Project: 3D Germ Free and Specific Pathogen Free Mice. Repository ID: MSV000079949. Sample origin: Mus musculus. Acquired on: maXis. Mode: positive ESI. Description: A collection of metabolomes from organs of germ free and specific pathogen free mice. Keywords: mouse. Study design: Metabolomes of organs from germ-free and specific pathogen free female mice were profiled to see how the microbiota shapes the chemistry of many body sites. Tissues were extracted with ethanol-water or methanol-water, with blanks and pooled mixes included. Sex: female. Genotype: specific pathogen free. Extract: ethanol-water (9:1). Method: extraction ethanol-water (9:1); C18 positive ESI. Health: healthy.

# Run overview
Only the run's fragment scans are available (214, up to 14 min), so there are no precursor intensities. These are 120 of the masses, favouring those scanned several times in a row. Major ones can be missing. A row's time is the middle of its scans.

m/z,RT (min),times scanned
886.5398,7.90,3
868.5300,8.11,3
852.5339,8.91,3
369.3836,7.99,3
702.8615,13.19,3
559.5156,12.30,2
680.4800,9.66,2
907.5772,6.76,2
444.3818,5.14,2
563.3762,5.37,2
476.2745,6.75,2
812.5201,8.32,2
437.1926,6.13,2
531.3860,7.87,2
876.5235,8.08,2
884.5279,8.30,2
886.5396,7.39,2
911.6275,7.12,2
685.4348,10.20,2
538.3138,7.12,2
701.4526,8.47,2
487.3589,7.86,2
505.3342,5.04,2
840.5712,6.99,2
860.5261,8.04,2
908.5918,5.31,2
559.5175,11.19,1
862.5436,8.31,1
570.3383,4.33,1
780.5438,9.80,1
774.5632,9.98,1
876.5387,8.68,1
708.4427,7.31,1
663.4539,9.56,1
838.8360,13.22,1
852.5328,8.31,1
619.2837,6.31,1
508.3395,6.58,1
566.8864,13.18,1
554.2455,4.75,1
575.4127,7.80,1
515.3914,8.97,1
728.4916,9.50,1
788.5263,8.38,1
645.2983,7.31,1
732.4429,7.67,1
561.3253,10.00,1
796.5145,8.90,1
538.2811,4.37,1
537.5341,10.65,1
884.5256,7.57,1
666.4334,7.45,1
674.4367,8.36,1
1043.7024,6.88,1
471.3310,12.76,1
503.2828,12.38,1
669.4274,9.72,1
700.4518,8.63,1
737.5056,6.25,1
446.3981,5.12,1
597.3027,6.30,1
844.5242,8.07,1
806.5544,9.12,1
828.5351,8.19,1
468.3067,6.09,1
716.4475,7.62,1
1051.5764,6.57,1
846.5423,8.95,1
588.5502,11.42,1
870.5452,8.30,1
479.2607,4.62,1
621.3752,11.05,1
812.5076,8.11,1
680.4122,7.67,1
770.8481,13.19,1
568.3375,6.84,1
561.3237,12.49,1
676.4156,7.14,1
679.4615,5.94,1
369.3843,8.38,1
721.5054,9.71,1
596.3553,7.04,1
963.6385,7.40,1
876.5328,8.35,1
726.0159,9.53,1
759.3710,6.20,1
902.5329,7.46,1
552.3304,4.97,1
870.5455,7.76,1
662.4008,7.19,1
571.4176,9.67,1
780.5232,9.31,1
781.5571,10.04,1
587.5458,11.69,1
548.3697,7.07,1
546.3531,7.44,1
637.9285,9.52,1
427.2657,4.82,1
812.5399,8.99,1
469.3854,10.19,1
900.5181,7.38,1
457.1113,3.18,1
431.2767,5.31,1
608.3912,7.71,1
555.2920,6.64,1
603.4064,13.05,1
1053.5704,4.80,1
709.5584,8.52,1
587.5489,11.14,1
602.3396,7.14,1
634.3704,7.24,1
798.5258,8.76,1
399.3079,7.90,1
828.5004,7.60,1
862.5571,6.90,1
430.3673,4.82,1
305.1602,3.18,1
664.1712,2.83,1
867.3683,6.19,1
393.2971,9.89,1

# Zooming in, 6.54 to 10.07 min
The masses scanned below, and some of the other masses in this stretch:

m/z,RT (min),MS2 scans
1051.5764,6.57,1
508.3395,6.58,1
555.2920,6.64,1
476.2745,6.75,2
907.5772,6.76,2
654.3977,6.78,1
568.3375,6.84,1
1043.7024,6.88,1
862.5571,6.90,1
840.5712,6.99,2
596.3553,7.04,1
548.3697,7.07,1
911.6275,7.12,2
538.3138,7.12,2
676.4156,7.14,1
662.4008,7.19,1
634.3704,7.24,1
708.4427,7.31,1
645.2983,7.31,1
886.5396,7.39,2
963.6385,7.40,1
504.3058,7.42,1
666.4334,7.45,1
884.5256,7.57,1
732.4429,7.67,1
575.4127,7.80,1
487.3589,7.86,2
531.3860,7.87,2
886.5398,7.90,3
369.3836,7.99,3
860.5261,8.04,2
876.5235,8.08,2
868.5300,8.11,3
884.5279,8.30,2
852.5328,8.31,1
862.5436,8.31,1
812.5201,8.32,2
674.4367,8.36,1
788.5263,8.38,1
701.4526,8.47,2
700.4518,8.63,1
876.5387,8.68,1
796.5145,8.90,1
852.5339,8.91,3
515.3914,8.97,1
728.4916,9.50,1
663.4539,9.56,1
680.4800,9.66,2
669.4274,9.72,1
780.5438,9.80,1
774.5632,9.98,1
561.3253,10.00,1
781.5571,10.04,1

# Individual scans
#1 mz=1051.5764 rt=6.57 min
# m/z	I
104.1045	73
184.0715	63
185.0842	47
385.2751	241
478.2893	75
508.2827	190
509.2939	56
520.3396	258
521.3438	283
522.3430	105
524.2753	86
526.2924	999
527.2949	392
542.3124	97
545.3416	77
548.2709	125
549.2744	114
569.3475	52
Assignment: Best ion formula, uncertain: C54H89N2O14P2+. A better scan would help confirm this. Some main peaks are unassigned, so the spectrum may be mixed.

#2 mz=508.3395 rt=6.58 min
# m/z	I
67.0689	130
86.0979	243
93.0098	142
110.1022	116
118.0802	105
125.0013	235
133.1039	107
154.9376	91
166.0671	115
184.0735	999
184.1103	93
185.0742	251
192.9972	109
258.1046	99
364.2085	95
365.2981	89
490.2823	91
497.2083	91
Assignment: A weak lead: LPC 17:1, C25H50NO7P, [M+H]+.

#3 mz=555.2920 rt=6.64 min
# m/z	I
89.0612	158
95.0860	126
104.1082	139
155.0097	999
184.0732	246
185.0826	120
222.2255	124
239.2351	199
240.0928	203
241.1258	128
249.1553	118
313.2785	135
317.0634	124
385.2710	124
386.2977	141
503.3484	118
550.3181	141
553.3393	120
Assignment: Best ion formula, uncertain: C30H44NaO8+. (p = 0.63).
Annotated peaks:
- 386.2977 C29H38+•
- 385.2710 C23H38NaO3+
- 317.0634 C14H14NaO7+
- 240.0928 C19H12+•
- 95.0860 C7H11+

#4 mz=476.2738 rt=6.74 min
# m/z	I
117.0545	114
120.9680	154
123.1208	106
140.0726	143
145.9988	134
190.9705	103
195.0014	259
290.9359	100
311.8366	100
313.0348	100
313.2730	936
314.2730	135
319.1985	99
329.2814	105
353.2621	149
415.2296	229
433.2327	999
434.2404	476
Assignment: Likely the lipid LPE 16:0 (C21H44NO7P, [M+Na]+). (p = 0.75).
Annotated peaks:
- 433.2327 C19H39NaO7P+ loss of C2H5N
- 313.2730 C19H37O3+
- 190.9705 C3H5NaO6P+
- 120.9680 C2H2O4P+
- 117.0545 C5H9O3+

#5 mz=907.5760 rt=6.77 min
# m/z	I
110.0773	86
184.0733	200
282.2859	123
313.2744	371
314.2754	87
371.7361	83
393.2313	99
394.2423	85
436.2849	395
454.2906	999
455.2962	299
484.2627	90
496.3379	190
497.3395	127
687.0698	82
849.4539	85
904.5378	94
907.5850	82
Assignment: Comes out with scan 4, and together they fit one molecule, C21H44NO7P, as [M+Na]+ there and [2M+H]+ here. The ion is then C42H89N2O14P2+.
Annotated peaks:
- 907.5850 precursor
- 496.3379 C24H51NO7P+
- 313.2744 C19H37O3+

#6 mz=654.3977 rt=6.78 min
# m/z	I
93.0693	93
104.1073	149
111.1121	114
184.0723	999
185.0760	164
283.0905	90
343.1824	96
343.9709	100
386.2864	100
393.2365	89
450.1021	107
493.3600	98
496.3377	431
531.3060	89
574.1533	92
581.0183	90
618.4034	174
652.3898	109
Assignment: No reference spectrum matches. No confident formula. Fragments with one fitting formula: 104.1073 C5H14NO+, 93.0693 C7H9+.

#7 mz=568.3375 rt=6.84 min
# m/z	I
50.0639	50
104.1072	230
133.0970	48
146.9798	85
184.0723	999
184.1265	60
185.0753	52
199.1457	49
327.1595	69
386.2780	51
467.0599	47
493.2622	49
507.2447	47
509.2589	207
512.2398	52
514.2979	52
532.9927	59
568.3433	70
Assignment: A weak lead: LPC 22:6, C30H50NO7P, [M+H]+. (p = 0.65).
Annotated peaks:
- 568.3433 precursor
- 104.1072 C5H14NO+

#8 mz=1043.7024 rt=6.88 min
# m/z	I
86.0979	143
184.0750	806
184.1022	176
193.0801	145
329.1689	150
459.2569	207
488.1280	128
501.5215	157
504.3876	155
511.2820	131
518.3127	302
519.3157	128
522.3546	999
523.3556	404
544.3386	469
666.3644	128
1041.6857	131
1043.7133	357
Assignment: Best ion formula, uncertain: C52H105N2O14P2+. Another ion of the same compound would help confirm this.

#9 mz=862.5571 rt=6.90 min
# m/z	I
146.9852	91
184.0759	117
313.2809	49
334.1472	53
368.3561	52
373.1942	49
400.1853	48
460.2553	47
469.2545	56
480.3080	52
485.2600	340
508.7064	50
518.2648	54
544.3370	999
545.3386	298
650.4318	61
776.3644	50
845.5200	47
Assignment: Best ion formula, uncertain: C46H82NNaO10P+. Another ion of the same compound would help confirm this. (p = 0.72).
Annotated peaks:
- 518.2648 C26H42NNaO6P+
- 400.1853 C17H32NNaO6P+

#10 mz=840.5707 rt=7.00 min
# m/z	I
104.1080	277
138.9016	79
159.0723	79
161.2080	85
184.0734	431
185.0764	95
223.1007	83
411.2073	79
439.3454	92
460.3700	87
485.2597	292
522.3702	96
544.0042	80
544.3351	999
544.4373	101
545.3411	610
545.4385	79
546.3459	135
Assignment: Best ion formula, uncertain: C46H83NO10P+. A better scan would help confirm this. (p = 0.74).
Annotated peaks:
- 545.4385 C31H61O7+
- 544.4373 C34H58NO4+
- 522.3702 C30H53NO4P+
- 411.2073 C25H32O3P+
- 104.1080 C5H14NO+

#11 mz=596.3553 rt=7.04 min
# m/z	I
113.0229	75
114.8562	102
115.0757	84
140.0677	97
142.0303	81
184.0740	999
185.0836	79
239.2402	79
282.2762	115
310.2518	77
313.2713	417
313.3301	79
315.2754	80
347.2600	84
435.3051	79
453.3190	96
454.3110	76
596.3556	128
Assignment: Best ion formula, uncertain: C28H55NO10P+. (p = 0.58).
Annotated peaks:
- 596.3556 precursor
- 453.3190 C26H45O6+
- 115.0757 C6H11O2+
- 113.0229 C5H5O3+

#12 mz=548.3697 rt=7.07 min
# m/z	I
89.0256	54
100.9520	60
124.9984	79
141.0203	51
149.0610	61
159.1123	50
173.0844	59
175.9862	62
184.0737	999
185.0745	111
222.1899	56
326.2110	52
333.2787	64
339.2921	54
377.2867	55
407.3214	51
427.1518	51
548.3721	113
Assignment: A weak lead: LPC 20:2, C28H54NO7P, [M+H]+. (p = 0.58).
Annotated peaks:
- 548.3721 precursor
- 333.2787 C22H37O2+
- 326.2110 C14H33NO5P+

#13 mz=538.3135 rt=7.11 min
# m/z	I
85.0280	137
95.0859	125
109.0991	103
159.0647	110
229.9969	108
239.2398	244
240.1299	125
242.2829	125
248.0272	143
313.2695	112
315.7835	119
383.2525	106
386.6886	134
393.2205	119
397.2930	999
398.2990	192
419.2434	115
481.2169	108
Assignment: A weak lead: PE 20:1;O, C25H48NO9P, [M+H]+. (p = 0.60).
Annotated peaks:
- 419.2434 C24H35O6+
- 397.2930 C23H41O5+
- 393.2205 C22H34O4P+
- 242.2829 C16H36N+
- 229.9969 C8H7O6P+•
- 159.0647 C7H11O4+
- 95.0859 C7H11+
- 85.0280 C4H5O2+

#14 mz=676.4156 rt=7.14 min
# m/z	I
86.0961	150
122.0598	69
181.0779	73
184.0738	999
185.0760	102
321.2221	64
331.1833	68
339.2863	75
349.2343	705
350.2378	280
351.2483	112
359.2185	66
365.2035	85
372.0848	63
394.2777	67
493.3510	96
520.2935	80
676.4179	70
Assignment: A weak lead: PS 28:2, C34H62NO10P, [M+H]+. A better scan would help confirm this. (p = 0.66).
Annotated peaks:
- 676.4179 precursor
- 493.3510 C29H49O6+
- 394.2777 C19H40NO7+
- 359.2185 C15H36O7P+
- 321.2221 C23H29O+
- 122.0598 C7H8NO+
- 86.0961 C5H12N+

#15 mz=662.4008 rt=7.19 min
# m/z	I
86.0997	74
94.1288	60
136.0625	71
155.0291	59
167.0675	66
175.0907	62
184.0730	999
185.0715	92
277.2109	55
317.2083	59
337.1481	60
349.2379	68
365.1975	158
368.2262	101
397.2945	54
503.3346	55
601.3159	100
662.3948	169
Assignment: Best ion formula, uncertain: C33H61NO10P+.
Annotated peaks:
- 397.2945 C23H41O5+
- 365.1975 C20H29O6+
- 349.2379 C21H33O4+

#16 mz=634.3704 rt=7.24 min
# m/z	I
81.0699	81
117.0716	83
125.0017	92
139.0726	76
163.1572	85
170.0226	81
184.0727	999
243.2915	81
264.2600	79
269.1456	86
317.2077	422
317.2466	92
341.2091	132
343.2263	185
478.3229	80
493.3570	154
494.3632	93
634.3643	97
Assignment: Best ion formula, uncertain: C31H57NO10P+. (p = 0.60). Likely class: Glycerophospholipids.
Annotated peaks:
- 634.3643 precursor
- 494.3632 C25H53NO6P+
- 317.2466 C21H33O2+
- 81.0699 C6H9+

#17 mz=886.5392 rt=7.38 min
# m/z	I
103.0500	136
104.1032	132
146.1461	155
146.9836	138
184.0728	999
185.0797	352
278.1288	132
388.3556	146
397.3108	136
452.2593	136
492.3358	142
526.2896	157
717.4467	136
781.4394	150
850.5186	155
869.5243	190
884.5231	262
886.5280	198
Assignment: Best ion formula, uncertain: C46H81NO13P+. A better scan would help confirm this. (p = 0.77).
Annotated peaks:
- 850.5186 C46H77NO11P+ loss of 2 H2O
- 492.3358 C29H49O4P+•
- 452.2593 C31H34NO2+
- 397.3108 C27H41O2+
- 388.3556 C26H46NO+
- 185.0797 C9H13O4+
- 146.9836 C4H4O4P+
Possible structures for C46H80NO13P [M+H]+ (probability):
- CCCCCC(O)C=CC1OC(O)CC(O)C1CC=CCCCC(=O)OC(COC(=O)CCCCCCCCc1oc(CCC)c(C)c1C)COP(=O)([O-])OCC[N+](C)(C)C: 0.06
- CCCCCC(O)C=CC1OC(O)CC(O)C1CC=CCCCC(=O)OCC(COP(=O)([O-])OCC[N+](C)(C)C)OC(=O)CCCCCCCCc1oc(CCC)c(C)c1C: 0.06
- CCCCCC(O)C=CC1C(O)CC(O)C1CC(=O)CCCCC(=O)OCC(COP(=O)([O-])OCC[N+](C)(C)C)OC(=O)CCCCCCCCc1oc(CCC)c(C)c1C: 0.03
- not listed: 0.85

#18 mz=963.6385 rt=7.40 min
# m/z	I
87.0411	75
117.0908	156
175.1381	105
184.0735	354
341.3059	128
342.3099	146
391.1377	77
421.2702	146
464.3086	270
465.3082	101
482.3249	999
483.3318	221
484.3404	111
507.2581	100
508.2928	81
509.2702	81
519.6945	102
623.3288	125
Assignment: Best ion formula, uncertain: C46H97N2O14P2+. A better scan would help confirm this. (p = 0.69).
Annotated peaks:
- 623.3288 C26H57O12P2+
- 117.0908 C6H13O2+

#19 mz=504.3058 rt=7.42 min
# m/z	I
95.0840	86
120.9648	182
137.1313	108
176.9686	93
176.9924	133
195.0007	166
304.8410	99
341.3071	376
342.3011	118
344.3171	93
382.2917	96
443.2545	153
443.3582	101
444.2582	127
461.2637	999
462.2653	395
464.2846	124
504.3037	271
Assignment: Likely the lipid LPE 18:0 (C23H48NO7P, [M+Na]+). (p = 0.75).
Annotated peaks:
- 504.3037 precursor
- 461.2637 C21H43NaO7P+ loss of C2H5N
- 443.2545 C21H41NaO6P+ loss of C2H7NO
- 382.2917 C20H41NNaO4+
- 344.3171 C20H42NO3+
- 342.3011 C20H40NO3+
- 341.3071 C21H41O3+
- 176.9924 C3H7NaO5P+

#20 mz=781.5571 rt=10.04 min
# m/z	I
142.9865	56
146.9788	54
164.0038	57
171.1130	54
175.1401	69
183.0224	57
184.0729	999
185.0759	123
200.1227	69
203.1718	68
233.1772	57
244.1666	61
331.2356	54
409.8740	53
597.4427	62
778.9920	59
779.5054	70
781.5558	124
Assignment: A weak lead: PC 36:5, C44H78NO8P, [M+H]+. The selected precursor is its M+1 isotope peak. (p = 0.62)

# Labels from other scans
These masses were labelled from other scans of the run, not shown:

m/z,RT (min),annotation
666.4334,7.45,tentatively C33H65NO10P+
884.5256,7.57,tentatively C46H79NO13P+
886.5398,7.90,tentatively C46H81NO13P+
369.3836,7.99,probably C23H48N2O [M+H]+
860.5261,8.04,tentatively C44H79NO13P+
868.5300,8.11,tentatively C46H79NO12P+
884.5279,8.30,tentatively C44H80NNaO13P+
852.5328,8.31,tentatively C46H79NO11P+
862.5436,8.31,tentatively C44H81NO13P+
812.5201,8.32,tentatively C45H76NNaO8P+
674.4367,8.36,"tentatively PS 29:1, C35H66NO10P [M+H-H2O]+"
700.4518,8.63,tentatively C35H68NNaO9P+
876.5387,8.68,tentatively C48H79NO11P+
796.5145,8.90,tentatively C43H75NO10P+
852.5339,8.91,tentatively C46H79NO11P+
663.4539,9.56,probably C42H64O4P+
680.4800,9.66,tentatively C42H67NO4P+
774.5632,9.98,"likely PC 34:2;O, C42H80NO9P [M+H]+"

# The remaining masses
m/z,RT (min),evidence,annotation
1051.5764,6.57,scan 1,tentatively C54H89N2O14P2+ (the spectrum may be mixed)
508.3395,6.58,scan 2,"tentatively LPC 17:1, C25H50NO7P [M+H]+"
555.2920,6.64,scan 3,tentatively C30H44NaO8+
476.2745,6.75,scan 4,"likely LPE 16:0, C21H44NO7P [M+Na]+"
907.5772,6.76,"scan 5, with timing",probably [2M+H]+ of the molecule that gives 476.2745 (likely LPE 16:0)
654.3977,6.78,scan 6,unlabelled
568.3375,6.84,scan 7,"tentatively LPC 22:6, C30H50NO7P [M+H]+"
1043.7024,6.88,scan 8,tentatively C52H105N2O14P2+
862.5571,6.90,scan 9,tentatively C46H82NNaO10P+
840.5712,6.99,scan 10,tentatively C46H83NO10P+
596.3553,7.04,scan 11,tentatively C28H55NO10P+
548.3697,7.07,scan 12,"tentatively LPC 20:2, C28H54NO7P [M+H]+"
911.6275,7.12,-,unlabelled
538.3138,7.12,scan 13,"tentatively PE 20:1;O, C25H48NO9P [M+H]+"
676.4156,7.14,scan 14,"tentatively PS 28:2, C34H62NO10P [M+H]+"
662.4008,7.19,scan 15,tentatively C33H61NO10P+
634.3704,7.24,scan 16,tentatively C31H57NO10P+
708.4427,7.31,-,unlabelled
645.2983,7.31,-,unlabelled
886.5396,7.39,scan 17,tentatively C46H81NO13P+
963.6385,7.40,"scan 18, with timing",probably [2M+H]+ of the molecule that gives 504.3058 (likely LPE 18:0)
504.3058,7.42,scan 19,"likely LPE 18:0, C23H48NO7P [M+Na]+"
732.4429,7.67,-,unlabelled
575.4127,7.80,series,"probably a PEG-type polymer or detergent, in a series 44.026 Da apart in neutral mass"
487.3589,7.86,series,"probably a PEG-type polymer or detergent, in a series 44.026 Da apart in neutral mass"
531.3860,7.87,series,"probably a PEG-type polymer or detergent, in a series 44.026 Da apart in neutral mass"
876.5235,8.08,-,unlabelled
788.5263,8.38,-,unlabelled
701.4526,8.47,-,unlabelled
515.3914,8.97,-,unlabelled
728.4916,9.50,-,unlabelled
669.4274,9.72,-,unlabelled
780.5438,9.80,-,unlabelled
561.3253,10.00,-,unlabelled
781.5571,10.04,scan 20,perhaps an isotope peak of C44H79NO8P+

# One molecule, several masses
- At 6.75 min, 2 masses probably come from one molecule, likely LPE 16:0 (C21H44NO7P): 476.2745 [M+Na]+ and 907.5772 [2M+H]+.
- At 7.42 min, 2 masses probably come from one molecule, likely LPE 18:0 (C23H48NO7P): 504.3058 [M+Na]+ and 963.6385 [2M+H]+.